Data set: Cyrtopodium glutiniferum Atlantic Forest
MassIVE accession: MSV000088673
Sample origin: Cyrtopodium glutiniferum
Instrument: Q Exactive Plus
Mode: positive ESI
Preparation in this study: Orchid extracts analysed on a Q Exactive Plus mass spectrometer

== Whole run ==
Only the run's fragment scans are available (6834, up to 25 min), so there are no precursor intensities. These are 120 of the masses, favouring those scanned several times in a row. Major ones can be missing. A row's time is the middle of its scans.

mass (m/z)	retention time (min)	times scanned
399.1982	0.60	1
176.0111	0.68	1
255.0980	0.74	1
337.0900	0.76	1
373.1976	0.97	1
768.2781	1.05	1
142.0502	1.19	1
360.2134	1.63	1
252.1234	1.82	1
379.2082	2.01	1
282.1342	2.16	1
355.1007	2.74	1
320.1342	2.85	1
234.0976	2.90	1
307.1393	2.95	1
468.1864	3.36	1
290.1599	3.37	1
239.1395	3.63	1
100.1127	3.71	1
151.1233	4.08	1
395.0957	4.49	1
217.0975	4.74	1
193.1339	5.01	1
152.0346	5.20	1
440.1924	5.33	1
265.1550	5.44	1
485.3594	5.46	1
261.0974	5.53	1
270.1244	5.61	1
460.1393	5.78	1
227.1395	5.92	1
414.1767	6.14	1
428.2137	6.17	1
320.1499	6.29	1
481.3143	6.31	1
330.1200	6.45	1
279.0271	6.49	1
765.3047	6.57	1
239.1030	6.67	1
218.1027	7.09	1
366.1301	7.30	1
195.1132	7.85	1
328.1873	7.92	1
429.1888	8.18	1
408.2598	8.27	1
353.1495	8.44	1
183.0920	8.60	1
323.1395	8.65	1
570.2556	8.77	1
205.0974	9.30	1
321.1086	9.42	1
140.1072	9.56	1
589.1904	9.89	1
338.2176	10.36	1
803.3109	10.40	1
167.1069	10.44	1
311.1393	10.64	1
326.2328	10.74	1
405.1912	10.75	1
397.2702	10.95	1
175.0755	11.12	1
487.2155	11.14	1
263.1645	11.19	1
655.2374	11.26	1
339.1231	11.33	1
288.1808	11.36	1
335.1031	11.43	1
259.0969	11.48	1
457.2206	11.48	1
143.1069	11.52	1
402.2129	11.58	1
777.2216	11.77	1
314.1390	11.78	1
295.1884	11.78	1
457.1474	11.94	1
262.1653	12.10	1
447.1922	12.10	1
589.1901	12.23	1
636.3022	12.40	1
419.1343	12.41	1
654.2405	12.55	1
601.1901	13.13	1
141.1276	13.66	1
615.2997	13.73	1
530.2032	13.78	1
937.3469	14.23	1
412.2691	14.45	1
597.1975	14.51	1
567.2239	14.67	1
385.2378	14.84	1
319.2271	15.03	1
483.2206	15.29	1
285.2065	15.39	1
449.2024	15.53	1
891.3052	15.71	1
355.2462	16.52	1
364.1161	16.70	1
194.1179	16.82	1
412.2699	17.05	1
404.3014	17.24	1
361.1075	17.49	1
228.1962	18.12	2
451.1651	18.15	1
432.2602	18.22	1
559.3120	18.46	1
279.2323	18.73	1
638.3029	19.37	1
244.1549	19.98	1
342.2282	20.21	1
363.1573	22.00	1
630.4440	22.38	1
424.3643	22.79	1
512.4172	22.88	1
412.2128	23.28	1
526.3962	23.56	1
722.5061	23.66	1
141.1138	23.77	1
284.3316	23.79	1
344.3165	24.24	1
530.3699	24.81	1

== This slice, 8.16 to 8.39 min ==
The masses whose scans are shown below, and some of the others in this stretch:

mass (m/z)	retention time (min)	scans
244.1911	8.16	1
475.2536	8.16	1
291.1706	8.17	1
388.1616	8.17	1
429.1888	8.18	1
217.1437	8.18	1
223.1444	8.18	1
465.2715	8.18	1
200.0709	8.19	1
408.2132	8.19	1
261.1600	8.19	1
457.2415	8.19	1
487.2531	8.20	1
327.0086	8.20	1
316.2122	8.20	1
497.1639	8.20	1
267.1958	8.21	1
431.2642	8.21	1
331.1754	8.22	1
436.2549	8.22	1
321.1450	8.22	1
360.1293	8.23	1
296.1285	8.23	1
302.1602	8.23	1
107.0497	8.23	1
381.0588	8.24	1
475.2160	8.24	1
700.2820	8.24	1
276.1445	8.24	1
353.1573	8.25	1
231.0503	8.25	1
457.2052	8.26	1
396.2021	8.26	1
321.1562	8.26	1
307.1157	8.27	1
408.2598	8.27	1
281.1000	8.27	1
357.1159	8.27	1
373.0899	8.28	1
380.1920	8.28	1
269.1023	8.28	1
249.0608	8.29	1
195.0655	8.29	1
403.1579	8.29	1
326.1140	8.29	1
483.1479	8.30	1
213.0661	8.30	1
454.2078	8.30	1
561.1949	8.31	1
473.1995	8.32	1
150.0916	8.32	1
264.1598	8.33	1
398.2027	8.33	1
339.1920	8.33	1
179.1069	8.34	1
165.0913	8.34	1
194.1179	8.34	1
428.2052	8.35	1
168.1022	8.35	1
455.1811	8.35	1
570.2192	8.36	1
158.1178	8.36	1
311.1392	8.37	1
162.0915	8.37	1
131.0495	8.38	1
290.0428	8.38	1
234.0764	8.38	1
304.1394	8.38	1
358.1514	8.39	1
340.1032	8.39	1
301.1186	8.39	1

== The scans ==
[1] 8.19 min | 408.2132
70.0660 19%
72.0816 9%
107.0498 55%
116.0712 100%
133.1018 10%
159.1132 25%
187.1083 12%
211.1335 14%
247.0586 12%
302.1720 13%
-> C20H30N3O6+; most likely C20H29N3O6 as [M+H]+. No structure assigned. Estimated probability 0.94. Class: Carboxylic acids and derivatives.

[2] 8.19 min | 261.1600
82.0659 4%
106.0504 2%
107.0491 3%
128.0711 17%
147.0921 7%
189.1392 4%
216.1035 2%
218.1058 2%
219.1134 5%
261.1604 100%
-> Ion formula C15H21N2O2+; adduct and structure open. Estimated probability 0.97.

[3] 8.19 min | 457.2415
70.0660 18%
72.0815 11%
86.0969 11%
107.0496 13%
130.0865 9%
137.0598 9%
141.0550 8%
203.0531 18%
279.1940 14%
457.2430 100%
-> Ion formula probably C19H33N6O7+. This spectrum alone may not be enough to confirm it. Estimated probability 0.58.

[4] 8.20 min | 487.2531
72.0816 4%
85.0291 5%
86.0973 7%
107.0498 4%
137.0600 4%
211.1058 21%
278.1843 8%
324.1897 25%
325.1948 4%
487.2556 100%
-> C23H36N4NaO6+; most likely C23H36N4O6 as [M+Na]+. No structure assigned. Estimated probability 0.87.

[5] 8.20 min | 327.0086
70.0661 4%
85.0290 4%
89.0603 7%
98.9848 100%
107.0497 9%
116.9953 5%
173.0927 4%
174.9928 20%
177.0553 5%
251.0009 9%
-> Ion formula probably C9H19Cl3O4P+.

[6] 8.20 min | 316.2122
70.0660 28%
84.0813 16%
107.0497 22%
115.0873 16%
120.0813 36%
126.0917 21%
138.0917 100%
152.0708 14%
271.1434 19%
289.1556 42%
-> Ion formula probably C16H30NO5+. This ion alone may not settle the call. Estimated probability 0.65.

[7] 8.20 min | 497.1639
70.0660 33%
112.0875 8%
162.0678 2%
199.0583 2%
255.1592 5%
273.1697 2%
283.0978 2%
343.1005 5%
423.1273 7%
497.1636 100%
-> Fragments with one fitting formula: 112.0875 C5H10N3+, 70.0660 C4H8N+.

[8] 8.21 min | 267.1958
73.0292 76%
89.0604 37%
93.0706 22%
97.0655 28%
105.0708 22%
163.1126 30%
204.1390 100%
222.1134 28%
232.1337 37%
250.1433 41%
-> Fragments: 163.1126 C11H15O+, 105.0708 C8H9+, 97.0655 C6H9O+, 73.0292 C3H5O2+. Ion formula probably C16H27O3+. Estimated probability 0.88.

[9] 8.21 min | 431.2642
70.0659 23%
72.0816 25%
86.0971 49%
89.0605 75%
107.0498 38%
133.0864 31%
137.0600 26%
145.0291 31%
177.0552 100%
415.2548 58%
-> Fragments with one fitting formula: 133.0864 C6H13O3+, 107.0498 C7H7O+, 89.0605 C4H9O2+, 86.0971 C5H12N+, 72.0816 C4H10N+.

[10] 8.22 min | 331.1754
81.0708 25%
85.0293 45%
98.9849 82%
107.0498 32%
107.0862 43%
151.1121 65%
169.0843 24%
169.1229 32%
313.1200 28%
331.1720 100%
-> Mass differences fit C6H10O5 to 169.1229, C6H12O6 to 151.1121. Fragments with one fitting formula: 169.1229 C10H17O2+, 151.1121 C10H15O+, 107.0862 C8H11+, 107.0498 C7H7O+, 85.0293 C4H5O2+.

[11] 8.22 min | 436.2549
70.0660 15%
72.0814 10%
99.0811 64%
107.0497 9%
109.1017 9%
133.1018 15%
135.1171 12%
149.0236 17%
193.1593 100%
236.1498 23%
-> Ion formula probably C20H38NO9+. This spectrum alone may not be enough to confirm it. Estimated probability 0.66.

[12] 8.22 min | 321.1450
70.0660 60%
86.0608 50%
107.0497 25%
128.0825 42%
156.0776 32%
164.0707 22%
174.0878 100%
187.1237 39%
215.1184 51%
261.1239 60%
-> Mass differences fit C2H4O2 to 261.1239. Ion formula probably C16H21N2O5+. Estimated probability 0.83.

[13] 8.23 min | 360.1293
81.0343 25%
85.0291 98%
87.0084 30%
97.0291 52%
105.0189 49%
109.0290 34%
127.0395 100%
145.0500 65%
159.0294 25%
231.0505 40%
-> [M+NH4]+ of C15H18O9; probably O=C(O)CC(=O)OCC1OC(Oc2ccccc2)C(O)C(O)C1O or a near isomer. Estimated probability 0.71.

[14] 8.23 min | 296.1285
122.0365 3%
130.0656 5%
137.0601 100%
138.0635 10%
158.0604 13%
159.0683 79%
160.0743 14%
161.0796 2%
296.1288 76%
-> C18H18NO3+; most likely C18H17NO3 as [M+H]+. No structure assigned. Estimated probability 0.99.

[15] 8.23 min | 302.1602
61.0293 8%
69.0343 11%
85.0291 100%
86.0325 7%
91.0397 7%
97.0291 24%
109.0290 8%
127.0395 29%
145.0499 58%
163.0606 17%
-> [M+NH4]+ of Phenylethyl 2-Glucoside (C14H20O6); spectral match. c1(CCOC2OC(CO)C(O)C(O)C2O)ccccc1 Stereochemistry is not determined.

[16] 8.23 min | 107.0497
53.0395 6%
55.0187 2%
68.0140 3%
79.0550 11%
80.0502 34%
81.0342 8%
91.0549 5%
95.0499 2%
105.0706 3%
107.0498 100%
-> Mass differences fit CO to 79.0550. Fragment formulas: 81.0342 C5H5O+, 79.0550 C6H7+, 55.0187 C3H3O+, 53.0395 C4H5+. Ion formula C7H7O+; adduct and structure open.

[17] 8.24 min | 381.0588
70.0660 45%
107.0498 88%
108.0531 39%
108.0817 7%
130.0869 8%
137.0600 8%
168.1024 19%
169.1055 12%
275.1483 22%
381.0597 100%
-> Appears at about the same time as scan 13, and the two masses fit one molecule, C15H18O9, as [M+NH4]+ there and [M+K]+ here. From this scan alone: Fragments with one fitting formula: 130.0869 C6H12NO2+, 108.0817 C7H10N+, 107.0498 C7H7O+.

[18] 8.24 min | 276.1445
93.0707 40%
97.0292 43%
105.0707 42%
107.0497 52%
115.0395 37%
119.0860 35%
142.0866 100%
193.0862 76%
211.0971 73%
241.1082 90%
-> Ion formula C12H22NO6+; adduct and structure open. Estimated probability 0.94.

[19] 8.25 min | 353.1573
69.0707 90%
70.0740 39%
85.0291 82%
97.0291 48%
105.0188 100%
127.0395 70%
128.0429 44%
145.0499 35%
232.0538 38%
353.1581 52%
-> Ion formula C16H26NaO7+; adduct and structure open. This ion alone may not settle the call. Estimated probability 0.97.

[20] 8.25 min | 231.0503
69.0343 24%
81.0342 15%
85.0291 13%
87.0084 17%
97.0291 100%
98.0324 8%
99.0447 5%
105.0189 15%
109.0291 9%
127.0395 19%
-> Ion formula C9H11O7+; adduct and structure open. Estimated probability 0.99.

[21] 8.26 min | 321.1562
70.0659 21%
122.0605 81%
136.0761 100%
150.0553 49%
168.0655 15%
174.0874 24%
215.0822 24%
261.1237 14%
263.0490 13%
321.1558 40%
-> Fragments: 215.0822 C12H11N2O2+, 150.0553 C8H8NO2+, 136.0761 C8H10NO+, 122.0605 C7H8NO+. C15H21N4O4+; most likely C15H20N4O4 as [M+H]+. No structure assigned. Estimated probability 0.84.

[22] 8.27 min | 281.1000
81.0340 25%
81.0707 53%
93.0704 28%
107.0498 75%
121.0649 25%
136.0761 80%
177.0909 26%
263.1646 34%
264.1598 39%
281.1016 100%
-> Fragments with one fitting formula: 136.0761 C8H10NO+, 107.0498 C7H7O+, 93.0704 C7H9+, 81.0707 C6H9+, 81.0340 C5H5O+.

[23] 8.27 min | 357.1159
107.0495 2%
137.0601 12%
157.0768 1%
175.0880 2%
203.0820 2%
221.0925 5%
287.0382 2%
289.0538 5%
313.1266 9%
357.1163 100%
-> Mass differences fit CO2 to 313.1266, C5H8 to 289.0538. C14H22NaO9+; most likely C14H22O9 as [M+Na]+. No structure assigned. This ion alone may not settle the call. Estimated probability 0.90.

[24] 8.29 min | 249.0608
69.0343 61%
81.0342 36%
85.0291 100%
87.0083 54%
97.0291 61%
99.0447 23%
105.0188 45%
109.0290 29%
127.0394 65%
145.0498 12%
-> Fragments: 127.0394 C6H7O3+, 97.0291 C5H5O2+, 85.0291 C4H5O2+, 69.0343 C4H5O+. Ion formula C9H13O8+; adduct and structure open. Estimated probability 1.00.

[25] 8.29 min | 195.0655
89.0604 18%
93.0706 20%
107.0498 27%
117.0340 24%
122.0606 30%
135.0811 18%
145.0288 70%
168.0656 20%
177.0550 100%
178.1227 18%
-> Mass differences fit H2O to 177.0550. Fragments with one fitting formula: 135.0811 C9H11O+, 122.0606 C7H8NO+, 107.0498 C7H7O+, 93.0706 C7H9+, 89.0604 C4H9O2+.

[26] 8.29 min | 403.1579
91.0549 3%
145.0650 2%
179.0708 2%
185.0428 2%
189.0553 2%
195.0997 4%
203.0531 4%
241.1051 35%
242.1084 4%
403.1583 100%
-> C16H28NaO10+; most likely C16H28O10 as [M+Na]+. No structure assigned. Estimated probability 0.99.

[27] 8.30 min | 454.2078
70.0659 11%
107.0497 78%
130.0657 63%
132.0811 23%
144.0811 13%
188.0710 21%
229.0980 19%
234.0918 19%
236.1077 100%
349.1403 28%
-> Fragments with one fitting formula: 144.0811 C10H10N+, 132.0811 C9H10N+, 130.0657 C9H8N+, 107.0497 C7H7O+, 70.0659 C4H8N+.

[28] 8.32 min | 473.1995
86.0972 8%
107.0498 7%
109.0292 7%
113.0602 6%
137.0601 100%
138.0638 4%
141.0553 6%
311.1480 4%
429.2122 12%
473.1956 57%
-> Fragments with one fitting formula: 141.0553 C7H9O3+, 113.0602 C6H9O2+, 109.0292 C6H5O2+, 107.0498 C7H7O+, 86.0972 C5H12N+.

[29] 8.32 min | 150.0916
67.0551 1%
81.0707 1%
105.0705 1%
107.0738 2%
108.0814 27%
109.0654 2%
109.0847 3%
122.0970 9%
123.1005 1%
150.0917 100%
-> Ion formula C9H12NO+; adduct and structure open. Estimated probability 1.00.

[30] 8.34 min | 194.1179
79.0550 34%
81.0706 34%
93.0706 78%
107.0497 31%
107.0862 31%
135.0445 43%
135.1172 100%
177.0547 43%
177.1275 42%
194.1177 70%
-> Ion formula C11H16NO2+; adduct and structure open. Estimated probability 0.95.

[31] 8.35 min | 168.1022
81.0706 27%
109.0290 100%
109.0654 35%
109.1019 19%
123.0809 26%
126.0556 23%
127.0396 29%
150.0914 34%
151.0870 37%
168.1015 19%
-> Mass differences fit H2O to 150.0914, C3H6 to 126.0556, CH3NO to 123.0809, C3H9N to 109.0290. Fragments: 150.0914 C9H12NO+, 109.0654 C7H9O+, 109.0290 C6H5O2+. Ion formula probably C9H14NO2+. Estimated probability 0.86.

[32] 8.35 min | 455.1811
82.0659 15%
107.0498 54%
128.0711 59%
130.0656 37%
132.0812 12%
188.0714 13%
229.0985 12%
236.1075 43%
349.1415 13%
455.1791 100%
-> Fragments with one fitting formula: 132.0812 C9H10N+, 130.0656 C9H8N+, 128.0711 C6H10NO2+, 107.0498 C7H7O+, 82.0659 C5H8N+.

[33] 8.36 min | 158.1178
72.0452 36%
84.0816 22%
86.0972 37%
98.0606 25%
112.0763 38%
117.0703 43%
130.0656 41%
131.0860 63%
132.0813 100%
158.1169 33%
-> Mass differences fit C2H6O to 112.0763. C8H16NO2+; most likely C8H15NO2 as [M+H]+. No structure assigned. Estimated probability 0.83.

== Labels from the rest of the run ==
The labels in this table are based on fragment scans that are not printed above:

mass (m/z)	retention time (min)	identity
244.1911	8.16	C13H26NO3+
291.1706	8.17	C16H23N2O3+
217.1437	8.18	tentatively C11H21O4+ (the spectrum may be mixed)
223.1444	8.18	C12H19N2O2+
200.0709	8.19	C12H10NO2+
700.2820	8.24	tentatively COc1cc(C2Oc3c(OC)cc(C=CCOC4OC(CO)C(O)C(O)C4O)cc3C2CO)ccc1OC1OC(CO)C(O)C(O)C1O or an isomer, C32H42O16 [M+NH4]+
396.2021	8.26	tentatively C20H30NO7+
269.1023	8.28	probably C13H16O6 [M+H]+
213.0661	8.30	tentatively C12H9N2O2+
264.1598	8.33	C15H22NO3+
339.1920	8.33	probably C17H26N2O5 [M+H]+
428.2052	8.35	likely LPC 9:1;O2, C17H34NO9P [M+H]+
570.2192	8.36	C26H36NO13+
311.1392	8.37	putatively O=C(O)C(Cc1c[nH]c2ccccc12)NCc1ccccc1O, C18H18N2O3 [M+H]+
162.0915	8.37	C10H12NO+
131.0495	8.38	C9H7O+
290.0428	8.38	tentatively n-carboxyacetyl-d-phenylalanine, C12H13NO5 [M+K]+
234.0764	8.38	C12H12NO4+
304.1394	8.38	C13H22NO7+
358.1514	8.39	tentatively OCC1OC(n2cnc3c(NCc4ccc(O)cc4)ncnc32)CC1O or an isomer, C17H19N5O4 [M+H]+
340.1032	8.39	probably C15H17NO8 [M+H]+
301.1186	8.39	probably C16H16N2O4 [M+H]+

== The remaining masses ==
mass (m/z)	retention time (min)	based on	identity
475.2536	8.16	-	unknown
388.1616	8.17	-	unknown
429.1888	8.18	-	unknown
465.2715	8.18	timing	probably [M+H]+ of the molecule that gives 487.2531 (C23H36N4O6)
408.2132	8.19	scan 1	probably C20H29N3O6 [M+H]+
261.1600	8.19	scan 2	C15H21N2O2+
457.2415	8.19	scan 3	tentatively C19H33N6O7+
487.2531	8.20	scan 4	probably C23H36N4O6 [M+Na]+
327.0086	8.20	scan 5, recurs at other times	tentatively C9H19Cl3O4P+ (perhaps background, or a peak's tail)
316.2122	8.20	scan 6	tentatively C16H30NO5+
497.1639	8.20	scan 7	unknown
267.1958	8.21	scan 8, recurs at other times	tentatively C16H27O3+ (perhaps background, or a peak's tail)
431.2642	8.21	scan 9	unknown
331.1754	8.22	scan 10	unknown
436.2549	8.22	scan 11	tentatively C20H38NO9+
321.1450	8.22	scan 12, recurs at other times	tentatively C16H21N2O5+ (perhaps background, or a peak's tail)
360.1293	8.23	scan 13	likely O=C(O)CC(=O)OCC1OC(Oc2ccccc2)C(O)C(O)C1O or an isomer, C15H18O9 [M+NH4]+
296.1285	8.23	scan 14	probably C18H17NO3 [M+H]+
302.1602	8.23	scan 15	putatively Phenylethyl 2-Glucoside or an isomer, C14H20O6 [M+NH4]+
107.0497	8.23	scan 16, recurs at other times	probably C7H7O+ (perhaps background, or a peak's tail)
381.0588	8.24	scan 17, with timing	probably [M+K]+ of the molecule that gives 360.1293 (likely O=C(O)CC(=O)OCC1OC(Oc2ccccc2)C(O)C(O)C1O or an isomer)
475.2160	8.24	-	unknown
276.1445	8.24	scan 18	C12H22NO6+
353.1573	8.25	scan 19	probably C16H26NaO7+
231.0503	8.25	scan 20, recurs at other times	C9H11O7+ (perhaps background, or a peak's tail)
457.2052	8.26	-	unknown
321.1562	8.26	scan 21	probably C15H20N4O4 [M+H]+
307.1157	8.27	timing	probably [M+Na]+ of the molecule that gives 302.1602 (putatively Phenylethyl 2-Glucoside or an isomer)
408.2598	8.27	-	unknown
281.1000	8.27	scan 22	unknown
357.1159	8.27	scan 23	probably C14H22O9 [M+Na]+
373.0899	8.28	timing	probably [M+K]+ of the molecule that gives 357.1159 (C14H22O9)
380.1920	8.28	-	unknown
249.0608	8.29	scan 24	C9H13O8+
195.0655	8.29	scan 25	unknown
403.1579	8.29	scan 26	probably C16H28O10 [M+Na]+
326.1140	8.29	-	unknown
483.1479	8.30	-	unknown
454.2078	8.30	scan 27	unknown
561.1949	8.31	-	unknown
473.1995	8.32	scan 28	unknown
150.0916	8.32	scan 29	C9H12NO+
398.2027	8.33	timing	probably [M+NH4]+ of the molecule that gives 403.1579 (C16H28O10)
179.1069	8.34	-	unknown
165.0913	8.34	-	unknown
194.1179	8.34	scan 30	C11H16NO2+
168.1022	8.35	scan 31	tentatively C9H14NO2+
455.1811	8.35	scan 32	unknown
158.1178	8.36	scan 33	probably C8H15NO2 [M+H]+

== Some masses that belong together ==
- At 8.20 min, 2 masses probably come from one molecule, C23H36N4O6: 487.2531 [M+Na]+ and 465.2715 [M+H]+.
- At 8.23 min, 2 masses probably come from one molecule, likely O=C(O)CC(=O)OCC1OC(Oc2ccccc2)C(O)C(O)C1O or an isomer (C15H18O9): 360.1293 [M+NH4]+ and 381.0588 [M+K]+.
- At 8.23 min, 2 masses probably come from one molecule, putatively Phenylethyl 2-Glucoside or an isomer (C14H20O6): 302.1602 [M+NH4]+ and 307.1157 [M+Na]+.
- At 8.27 min, 2 masses probably come from one molecule, C14H22O9: 357.1159 [M+Na]+ and 373.0899 [M+K]+.
- At 8.29 min, 2 masses probably come from one molecule, C16H28O10: 403.1579 [M+Na]+ and 398.2027 [M+NH4]+.